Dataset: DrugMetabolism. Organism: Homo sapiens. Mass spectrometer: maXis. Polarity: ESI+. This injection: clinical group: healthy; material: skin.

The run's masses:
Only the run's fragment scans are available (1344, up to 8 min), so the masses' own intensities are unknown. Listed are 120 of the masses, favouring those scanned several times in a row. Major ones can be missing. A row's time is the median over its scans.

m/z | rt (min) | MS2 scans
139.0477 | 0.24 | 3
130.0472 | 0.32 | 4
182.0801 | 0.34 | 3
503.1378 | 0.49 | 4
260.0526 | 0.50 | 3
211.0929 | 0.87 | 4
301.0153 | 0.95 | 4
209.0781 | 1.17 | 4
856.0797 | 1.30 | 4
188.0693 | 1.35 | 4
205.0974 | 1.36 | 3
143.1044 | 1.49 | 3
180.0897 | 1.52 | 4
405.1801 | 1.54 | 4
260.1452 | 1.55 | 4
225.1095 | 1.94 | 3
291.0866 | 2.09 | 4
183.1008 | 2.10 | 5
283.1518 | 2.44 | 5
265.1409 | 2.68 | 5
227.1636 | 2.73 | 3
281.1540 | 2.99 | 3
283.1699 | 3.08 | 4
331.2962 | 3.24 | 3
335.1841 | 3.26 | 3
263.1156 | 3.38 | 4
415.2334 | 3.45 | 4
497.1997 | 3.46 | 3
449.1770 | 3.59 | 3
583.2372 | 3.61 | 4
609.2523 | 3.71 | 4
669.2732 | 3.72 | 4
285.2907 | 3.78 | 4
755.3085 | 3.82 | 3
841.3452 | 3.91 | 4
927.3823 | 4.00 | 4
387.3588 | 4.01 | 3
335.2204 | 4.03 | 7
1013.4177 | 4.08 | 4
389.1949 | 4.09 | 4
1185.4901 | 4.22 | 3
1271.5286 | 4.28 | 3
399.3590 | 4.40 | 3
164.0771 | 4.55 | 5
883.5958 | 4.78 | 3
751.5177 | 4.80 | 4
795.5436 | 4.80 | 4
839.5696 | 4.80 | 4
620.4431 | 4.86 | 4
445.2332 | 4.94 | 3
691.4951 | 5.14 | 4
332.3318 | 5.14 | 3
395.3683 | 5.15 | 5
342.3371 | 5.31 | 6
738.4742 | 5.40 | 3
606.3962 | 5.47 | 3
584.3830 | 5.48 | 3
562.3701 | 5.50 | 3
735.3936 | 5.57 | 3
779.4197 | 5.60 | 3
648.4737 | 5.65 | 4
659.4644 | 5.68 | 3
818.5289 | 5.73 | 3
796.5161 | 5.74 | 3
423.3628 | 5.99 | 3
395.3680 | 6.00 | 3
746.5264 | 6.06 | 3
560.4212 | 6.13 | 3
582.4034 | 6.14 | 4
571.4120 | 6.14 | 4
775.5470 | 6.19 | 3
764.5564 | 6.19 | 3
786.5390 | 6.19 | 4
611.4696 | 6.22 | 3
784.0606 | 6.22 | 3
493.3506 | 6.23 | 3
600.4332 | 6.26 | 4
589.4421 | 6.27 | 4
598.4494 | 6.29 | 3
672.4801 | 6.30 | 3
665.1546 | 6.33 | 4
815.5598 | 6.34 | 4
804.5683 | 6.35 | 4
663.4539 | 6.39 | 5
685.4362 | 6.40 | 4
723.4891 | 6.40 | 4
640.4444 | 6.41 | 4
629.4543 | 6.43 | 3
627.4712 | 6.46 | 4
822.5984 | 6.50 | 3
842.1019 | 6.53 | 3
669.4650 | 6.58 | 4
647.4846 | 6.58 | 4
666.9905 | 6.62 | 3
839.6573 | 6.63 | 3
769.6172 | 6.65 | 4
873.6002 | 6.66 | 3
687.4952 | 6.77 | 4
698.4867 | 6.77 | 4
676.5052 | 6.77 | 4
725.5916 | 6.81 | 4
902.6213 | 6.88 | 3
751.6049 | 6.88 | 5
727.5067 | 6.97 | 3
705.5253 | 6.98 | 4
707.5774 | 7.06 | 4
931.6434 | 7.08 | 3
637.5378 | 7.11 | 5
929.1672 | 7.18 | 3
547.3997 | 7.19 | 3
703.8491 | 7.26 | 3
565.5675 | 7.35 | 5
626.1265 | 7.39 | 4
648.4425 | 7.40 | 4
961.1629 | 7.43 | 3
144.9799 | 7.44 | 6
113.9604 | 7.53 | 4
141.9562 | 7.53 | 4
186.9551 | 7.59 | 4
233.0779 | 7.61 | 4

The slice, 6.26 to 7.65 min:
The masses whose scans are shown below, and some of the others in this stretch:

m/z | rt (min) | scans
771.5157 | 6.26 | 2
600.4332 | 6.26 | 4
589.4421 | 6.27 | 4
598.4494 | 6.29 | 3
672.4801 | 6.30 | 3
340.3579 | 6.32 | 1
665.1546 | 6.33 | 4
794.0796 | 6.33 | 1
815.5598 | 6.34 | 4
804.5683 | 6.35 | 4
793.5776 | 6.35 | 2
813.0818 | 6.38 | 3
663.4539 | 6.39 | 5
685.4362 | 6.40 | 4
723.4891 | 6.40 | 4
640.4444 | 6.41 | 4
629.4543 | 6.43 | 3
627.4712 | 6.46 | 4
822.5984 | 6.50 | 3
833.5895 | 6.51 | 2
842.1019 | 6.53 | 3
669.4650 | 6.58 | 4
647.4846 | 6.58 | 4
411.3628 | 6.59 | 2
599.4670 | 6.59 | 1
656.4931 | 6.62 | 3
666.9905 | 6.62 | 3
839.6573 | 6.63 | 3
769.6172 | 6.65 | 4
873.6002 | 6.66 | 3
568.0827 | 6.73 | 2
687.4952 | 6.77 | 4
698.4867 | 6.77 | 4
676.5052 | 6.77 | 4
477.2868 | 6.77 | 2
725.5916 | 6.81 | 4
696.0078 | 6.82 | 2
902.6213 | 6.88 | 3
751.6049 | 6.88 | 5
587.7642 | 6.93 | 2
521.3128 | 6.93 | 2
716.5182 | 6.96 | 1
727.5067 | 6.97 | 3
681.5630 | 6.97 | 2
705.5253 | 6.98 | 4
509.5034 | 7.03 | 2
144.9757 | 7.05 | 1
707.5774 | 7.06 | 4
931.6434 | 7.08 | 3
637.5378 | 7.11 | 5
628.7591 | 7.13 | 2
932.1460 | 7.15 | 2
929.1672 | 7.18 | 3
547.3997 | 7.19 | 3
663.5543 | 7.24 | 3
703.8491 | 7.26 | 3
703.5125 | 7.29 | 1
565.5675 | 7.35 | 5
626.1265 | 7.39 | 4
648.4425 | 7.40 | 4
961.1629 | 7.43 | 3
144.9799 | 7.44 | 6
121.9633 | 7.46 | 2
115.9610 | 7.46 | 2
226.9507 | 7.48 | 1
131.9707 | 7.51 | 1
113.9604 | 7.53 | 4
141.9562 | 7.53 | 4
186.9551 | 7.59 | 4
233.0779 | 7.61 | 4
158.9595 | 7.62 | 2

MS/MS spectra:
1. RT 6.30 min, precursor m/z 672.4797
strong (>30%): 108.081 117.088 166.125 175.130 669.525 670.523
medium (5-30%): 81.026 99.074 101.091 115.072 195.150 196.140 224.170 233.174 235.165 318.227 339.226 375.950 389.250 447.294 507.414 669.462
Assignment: By mass alone: 108.081 C7H10N+.

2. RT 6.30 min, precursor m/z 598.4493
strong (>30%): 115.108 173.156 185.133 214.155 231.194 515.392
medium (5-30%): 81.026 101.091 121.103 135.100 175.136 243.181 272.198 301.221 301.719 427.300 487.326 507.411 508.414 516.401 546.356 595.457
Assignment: Ion formula probably C30H64NO10+. A better scan would help confirm this.

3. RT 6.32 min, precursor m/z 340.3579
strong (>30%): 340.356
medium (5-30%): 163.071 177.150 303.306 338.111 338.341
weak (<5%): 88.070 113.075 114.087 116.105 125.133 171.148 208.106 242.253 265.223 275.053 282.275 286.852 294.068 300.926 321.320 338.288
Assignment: Ion formula probably C22H46NO+. A better scan would help confirm this.

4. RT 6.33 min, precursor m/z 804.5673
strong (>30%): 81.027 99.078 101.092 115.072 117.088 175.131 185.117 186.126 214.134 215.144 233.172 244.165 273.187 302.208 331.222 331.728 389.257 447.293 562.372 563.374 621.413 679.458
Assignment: Ion formula probably C45H79N3O7P+. Another ion of the same compound would help confirm this.

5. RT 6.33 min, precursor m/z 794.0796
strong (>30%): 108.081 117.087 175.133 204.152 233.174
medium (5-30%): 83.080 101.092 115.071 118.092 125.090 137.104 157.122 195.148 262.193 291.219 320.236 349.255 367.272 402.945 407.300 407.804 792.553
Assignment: By mass alone: 108.081 C7H10N+.

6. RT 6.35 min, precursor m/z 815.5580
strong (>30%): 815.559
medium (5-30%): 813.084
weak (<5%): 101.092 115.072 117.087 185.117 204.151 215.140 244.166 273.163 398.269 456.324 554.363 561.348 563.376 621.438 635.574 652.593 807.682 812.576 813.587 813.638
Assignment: Ion formula probably C46H81NaO8P+. Another ion of the same compound would help confirm this.

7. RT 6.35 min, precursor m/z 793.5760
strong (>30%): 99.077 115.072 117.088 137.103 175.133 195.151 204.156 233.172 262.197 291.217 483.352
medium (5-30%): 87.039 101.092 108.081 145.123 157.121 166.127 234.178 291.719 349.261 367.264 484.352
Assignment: Ion formula probably C46H82O8P+. Another ion of the same compound would help confirm this. Much of the strong signal is not assigned to this ion.

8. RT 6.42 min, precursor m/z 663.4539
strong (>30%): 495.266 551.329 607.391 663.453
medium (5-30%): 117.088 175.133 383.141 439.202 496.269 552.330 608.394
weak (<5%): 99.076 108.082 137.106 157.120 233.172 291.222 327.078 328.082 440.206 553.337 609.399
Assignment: Fragments: 607.391 C38H56O4P+, 553.337 C34H50O4P+, 551.329 C34H48O4P+, 495.266 C30H40O4P+, 439.202 C26H32O4P+, 383.141 C22H24O4P+. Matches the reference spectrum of Tris(2,4-di-tert-butylphenyl)phosphate. Formula C42H63O4P, ion [M+H]+, structure CC(C)(C)c1ccc(OP(=O)(Oc2ccc(C(C)(C)C)cc2C(C)(C)C)Oc2ccc(C(C)(C)C)cc2C(C)(C)C)c(C(C)(C)C)c1. (Organic acids and derivatives > Organic phosphoric acids and derivatives)

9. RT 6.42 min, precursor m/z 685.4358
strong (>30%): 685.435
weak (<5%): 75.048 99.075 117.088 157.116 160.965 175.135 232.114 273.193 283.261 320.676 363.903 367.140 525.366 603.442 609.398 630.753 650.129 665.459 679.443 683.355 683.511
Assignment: Comes out with scan 8, and the two masses fit one molecule, C42H63O4P, as [M+H]+ there and [M+Na]+ here. That would make the ion C42H63NaO4P+.

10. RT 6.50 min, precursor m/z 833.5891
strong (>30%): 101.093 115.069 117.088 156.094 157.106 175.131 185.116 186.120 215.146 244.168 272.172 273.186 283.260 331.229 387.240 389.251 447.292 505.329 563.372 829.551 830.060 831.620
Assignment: Ion formula probably C48H83NO8P+. What was isolated is the M+1 isotope of that ion.

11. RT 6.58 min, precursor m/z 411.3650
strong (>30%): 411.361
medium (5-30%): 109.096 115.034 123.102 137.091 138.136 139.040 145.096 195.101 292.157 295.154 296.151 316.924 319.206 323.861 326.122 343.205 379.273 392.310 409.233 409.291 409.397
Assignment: Ion formula probably C29H47O+. A better scan would help confirm this.

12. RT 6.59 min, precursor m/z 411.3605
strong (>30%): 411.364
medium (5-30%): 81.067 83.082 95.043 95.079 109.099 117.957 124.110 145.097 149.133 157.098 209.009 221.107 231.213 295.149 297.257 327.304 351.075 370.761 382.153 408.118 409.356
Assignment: Ion formula probably C29H47O+. A better scan would help confirm this.

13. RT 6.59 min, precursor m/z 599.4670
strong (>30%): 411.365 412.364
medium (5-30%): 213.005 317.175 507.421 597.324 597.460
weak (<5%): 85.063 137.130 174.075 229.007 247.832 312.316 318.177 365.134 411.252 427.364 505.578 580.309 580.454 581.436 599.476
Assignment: Ion formula probably C38H63O5+. A better scan would help confirm this.
Possible structures for C38H62O5 [M+H]+ (probability): CCC(CCC(C)C1CCC2C3C(=O)C=C4CC(OC(=O)CCCCCCCC(=O)O)CCC4(C)C3CCC12C)C(C)C (in silico) (0.10) | something else (0.90)

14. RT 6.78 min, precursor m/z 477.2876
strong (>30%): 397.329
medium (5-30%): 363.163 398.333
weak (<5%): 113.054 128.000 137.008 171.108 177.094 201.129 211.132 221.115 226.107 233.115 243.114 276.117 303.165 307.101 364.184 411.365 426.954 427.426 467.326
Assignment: Likely formula C22H46O7S ([M+Na]+, ion C22H46NaO7S+). Likely class: Organic sulfuric acids and derivatives. A better scan would help confirm this.
Possible structures for C22H46O7S [M+Na]+ (probability): 2-[2-(2-hexadecoxyethoxy)ethoxy]ethyl hydrogen sulfate, CCCCCCCCCCCCCCCCOCCOCCOCCOS(=O)(=O)O (0.37) | something else (0.63)

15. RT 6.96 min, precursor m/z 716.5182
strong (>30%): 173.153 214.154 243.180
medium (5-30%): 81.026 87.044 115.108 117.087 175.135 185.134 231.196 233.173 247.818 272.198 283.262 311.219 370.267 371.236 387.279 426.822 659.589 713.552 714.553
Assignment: By mass alone: 87.044 C4H7O2+.

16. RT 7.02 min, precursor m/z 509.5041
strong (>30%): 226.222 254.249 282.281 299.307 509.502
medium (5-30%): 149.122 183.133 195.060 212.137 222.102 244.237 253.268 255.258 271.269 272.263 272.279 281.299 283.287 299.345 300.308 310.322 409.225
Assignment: Ion formula C32H65N2O2+; adduct and structure open. A better scan would help confirm this.

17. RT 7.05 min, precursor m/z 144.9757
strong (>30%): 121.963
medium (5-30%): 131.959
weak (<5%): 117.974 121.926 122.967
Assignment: Reads as inorganic or metal-containing ion.

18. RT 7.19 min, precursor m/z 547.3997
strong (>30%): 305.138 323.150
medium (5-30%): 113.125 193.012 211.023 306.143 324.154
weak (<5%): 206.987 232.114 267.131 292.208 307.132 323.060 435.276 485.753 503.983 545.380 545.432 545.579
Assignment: Likely formula C33H54O6 ([M+H]+, ion C33H55O6+). Likely class: Benzene and substituted derivatives.

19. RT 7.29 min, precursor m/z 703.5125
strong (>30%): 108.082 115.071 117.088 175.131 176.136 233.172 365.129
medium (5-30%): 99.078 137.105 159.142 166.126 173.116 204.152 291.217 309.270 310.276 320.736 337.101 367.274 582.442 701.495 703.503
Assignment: By mass alone: 108.082 C7H10N+.

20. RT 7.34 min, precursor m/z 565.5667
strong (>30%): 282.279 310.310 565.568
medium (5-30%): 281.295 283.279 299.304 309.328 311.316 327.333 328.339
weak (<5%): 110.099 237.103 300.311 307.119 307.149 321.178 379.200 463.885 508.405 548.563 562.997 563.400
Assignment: [M+H]+ of C36H72N2O2; probably N-[2-(hexadecanoylamino)ethyl]octadecanamide, CCCCCCCCCCCCCCCCCC(=O)NCCNC(=O)CCCCCCCCCCCCCCC or a near isomer.

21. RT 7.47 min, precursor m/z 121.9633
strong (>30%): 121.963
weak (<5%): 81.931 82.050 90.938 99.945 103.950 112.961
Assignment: Reads as inorganic or metal-containing ion. A better scan would help confirm this.

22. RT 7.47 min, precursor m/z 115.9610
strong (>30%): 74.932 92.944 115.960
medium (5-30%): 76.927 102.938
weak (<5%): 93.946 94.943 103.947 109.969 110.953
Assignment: Reads as inorganic or metal-containing ion.

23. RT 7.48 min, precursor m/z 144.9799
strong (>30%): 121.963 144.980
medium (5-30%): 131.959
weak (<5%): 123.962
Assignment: Reads as inorganic or metal-containing ion. A better scan would help confirm this.

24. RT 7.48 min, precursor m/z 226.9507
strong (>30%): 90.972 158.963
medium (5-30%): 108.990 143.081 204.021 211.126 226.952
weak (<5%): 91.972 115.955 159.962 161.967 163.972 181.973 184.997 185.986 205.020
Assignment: Reads as salt cluster ion.

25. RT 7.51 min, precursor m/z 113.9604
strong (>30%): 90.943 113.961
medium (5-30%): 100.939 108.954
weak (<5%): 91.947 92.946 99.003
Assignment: Reads as inorganic or metal-containing ion.

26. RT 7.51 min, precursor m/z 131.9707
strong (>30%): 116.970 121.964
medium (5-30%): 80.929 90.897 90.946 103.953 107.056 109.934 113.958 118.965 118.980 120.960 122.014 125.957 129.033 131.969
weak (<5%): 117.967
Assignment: Reads as inorganic or metal-containing ion.

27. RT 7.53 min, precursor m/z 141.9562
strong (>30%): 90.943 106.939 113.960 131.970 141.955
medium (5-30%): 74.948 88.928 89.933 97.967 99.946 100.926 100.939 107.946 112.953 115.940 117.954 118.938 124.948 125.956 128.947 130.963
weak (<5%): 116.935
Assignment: Reads as inorganic or metal-containing ion.

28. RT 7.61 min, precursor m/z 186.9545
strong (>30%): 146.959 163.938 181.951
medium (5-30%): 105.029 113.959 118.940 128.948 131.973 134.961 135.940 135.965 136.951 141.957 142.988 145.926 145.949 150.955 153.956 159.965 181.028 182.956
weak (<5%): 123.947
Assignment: Reads as inorganic or metal-containing ion.

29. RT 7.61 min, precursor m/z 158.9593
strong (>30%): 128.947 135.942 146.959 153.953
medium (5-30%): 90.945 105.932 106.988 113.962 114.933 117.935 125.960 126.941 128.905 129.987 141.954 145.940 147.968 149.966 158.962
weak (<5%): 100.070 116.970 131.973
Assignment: Reads as inorganic or metal-containing ion.

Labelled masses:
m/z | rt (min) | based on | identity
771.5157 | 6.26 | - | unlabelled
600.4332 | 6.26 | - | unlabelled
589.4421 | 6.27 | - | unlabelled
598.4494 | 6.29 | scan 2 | tentatively C30H64NO10+
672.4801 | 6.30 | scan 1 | unlabelled
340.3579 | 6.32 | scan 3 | tentatively C22H46NO+
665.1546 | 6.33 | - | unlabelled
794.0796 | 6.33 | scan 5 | unlabelled
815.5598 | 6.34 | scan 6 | tentatively C46H81NaO8P+
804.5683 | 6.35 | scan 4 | tentatively C45H79N3O7P+
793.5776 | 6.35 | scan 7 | tentatively C46H82O8P+ (the spectrum may be mixed)
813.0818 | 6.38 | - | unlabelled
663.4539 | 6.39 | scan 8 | putatively Tris(2,4-di-tert-butylphenyl)phosphate, C42H63O4P [M+H]+, usually a lab contaminant
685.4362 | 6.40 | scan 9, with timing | probably [M+Na]+ of the molecule that gives 663.4539 (putatively Tris(2,4-di-tert-butylphenyl)phosphate), usually a lab contaminant
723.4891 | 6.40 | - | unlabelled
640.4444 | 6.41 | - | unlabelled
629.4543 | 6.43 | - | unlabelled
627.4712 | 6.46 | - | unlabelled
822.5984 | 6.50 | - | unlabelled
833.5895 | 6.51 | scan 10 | perhaps an isotope peak of C48H83NO8P+
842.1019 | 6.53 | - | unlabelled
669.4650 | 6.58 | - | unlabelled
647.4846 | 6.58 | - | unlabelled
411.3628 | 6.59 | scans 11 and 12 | tentatively C29H47O+
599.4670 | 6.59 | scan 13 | tentatively C38H63O5+
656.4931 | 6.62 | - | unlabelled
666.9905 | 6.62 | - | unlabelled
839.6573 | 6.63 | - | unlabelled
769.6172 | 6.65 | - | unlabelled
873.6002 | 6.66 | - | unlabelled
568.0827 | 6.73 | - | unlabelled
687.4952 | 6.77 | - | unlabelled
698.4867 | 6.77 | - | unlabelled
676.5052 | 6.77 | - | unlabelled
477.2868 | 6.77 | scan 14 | probably C22H46O7S [M+Na]+
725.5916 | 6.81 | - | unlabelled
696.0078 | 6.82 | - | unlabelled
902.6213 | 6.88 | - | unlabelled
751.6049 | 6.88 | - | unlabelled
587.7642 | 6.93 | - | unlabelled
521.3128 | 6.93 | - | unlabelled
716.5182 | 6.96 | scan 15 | unlabelled
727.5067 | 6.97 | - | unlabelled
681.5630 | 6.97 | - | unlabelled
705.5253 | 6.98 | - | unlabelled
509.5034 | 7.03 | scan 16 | probably C32H65N2O2+
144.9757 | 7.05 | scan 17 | probably an inorganic or metal-containing ion
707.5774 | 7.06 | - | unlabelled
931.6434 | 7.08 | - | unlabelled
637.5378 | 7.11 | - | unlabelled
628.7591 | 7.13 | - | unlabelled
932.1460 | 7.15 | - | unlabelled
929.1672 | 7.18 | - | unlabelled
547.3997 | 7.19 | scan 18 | probably C33H54O6 [M+H]+
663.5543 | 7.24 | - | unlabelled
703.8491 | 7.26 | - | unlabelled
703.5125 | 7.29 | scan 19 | unlabelled
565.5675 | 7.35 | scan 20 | likely N-[2-(hexadecanoylamino)ethyl]octadecanamide or an isomer, C36H72N2O2 [M+H]+, usually a lab contaminant
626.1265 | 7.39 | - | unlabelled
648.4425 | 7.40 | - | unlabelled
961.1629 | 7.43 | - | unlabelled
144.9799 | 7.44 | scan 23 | probably an inorganic or metal-containing ion
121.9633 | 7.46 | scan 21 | probably an inorganic or metal-containing ion
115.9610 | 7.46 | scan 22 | probably an inorganic or metal-containing ion
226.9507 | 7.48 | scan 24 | probably a salt cluster ion
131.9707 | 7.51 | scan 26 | probably an inorganic or metal-containing ion
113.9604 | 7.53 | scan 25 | probably an inorganic or metal-containing ion
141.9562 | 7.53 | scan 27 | probably an inorganic or metal-containing ion
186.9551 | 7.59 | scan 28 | probably an inorganic or metal-containing ion
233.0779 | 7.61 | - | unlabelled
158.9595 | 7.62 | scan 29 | probably an inorganic or metal-containing ion

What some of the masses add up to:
- At 6.39 min, 2 masses probably come from one molecule, putatively Tris(2,4-di-tert-butylphenyl)phosphate (C42H63O4P), usually a lab contaminant: 663.4539 [M+H]+ and 685.4362 [M+Na]+.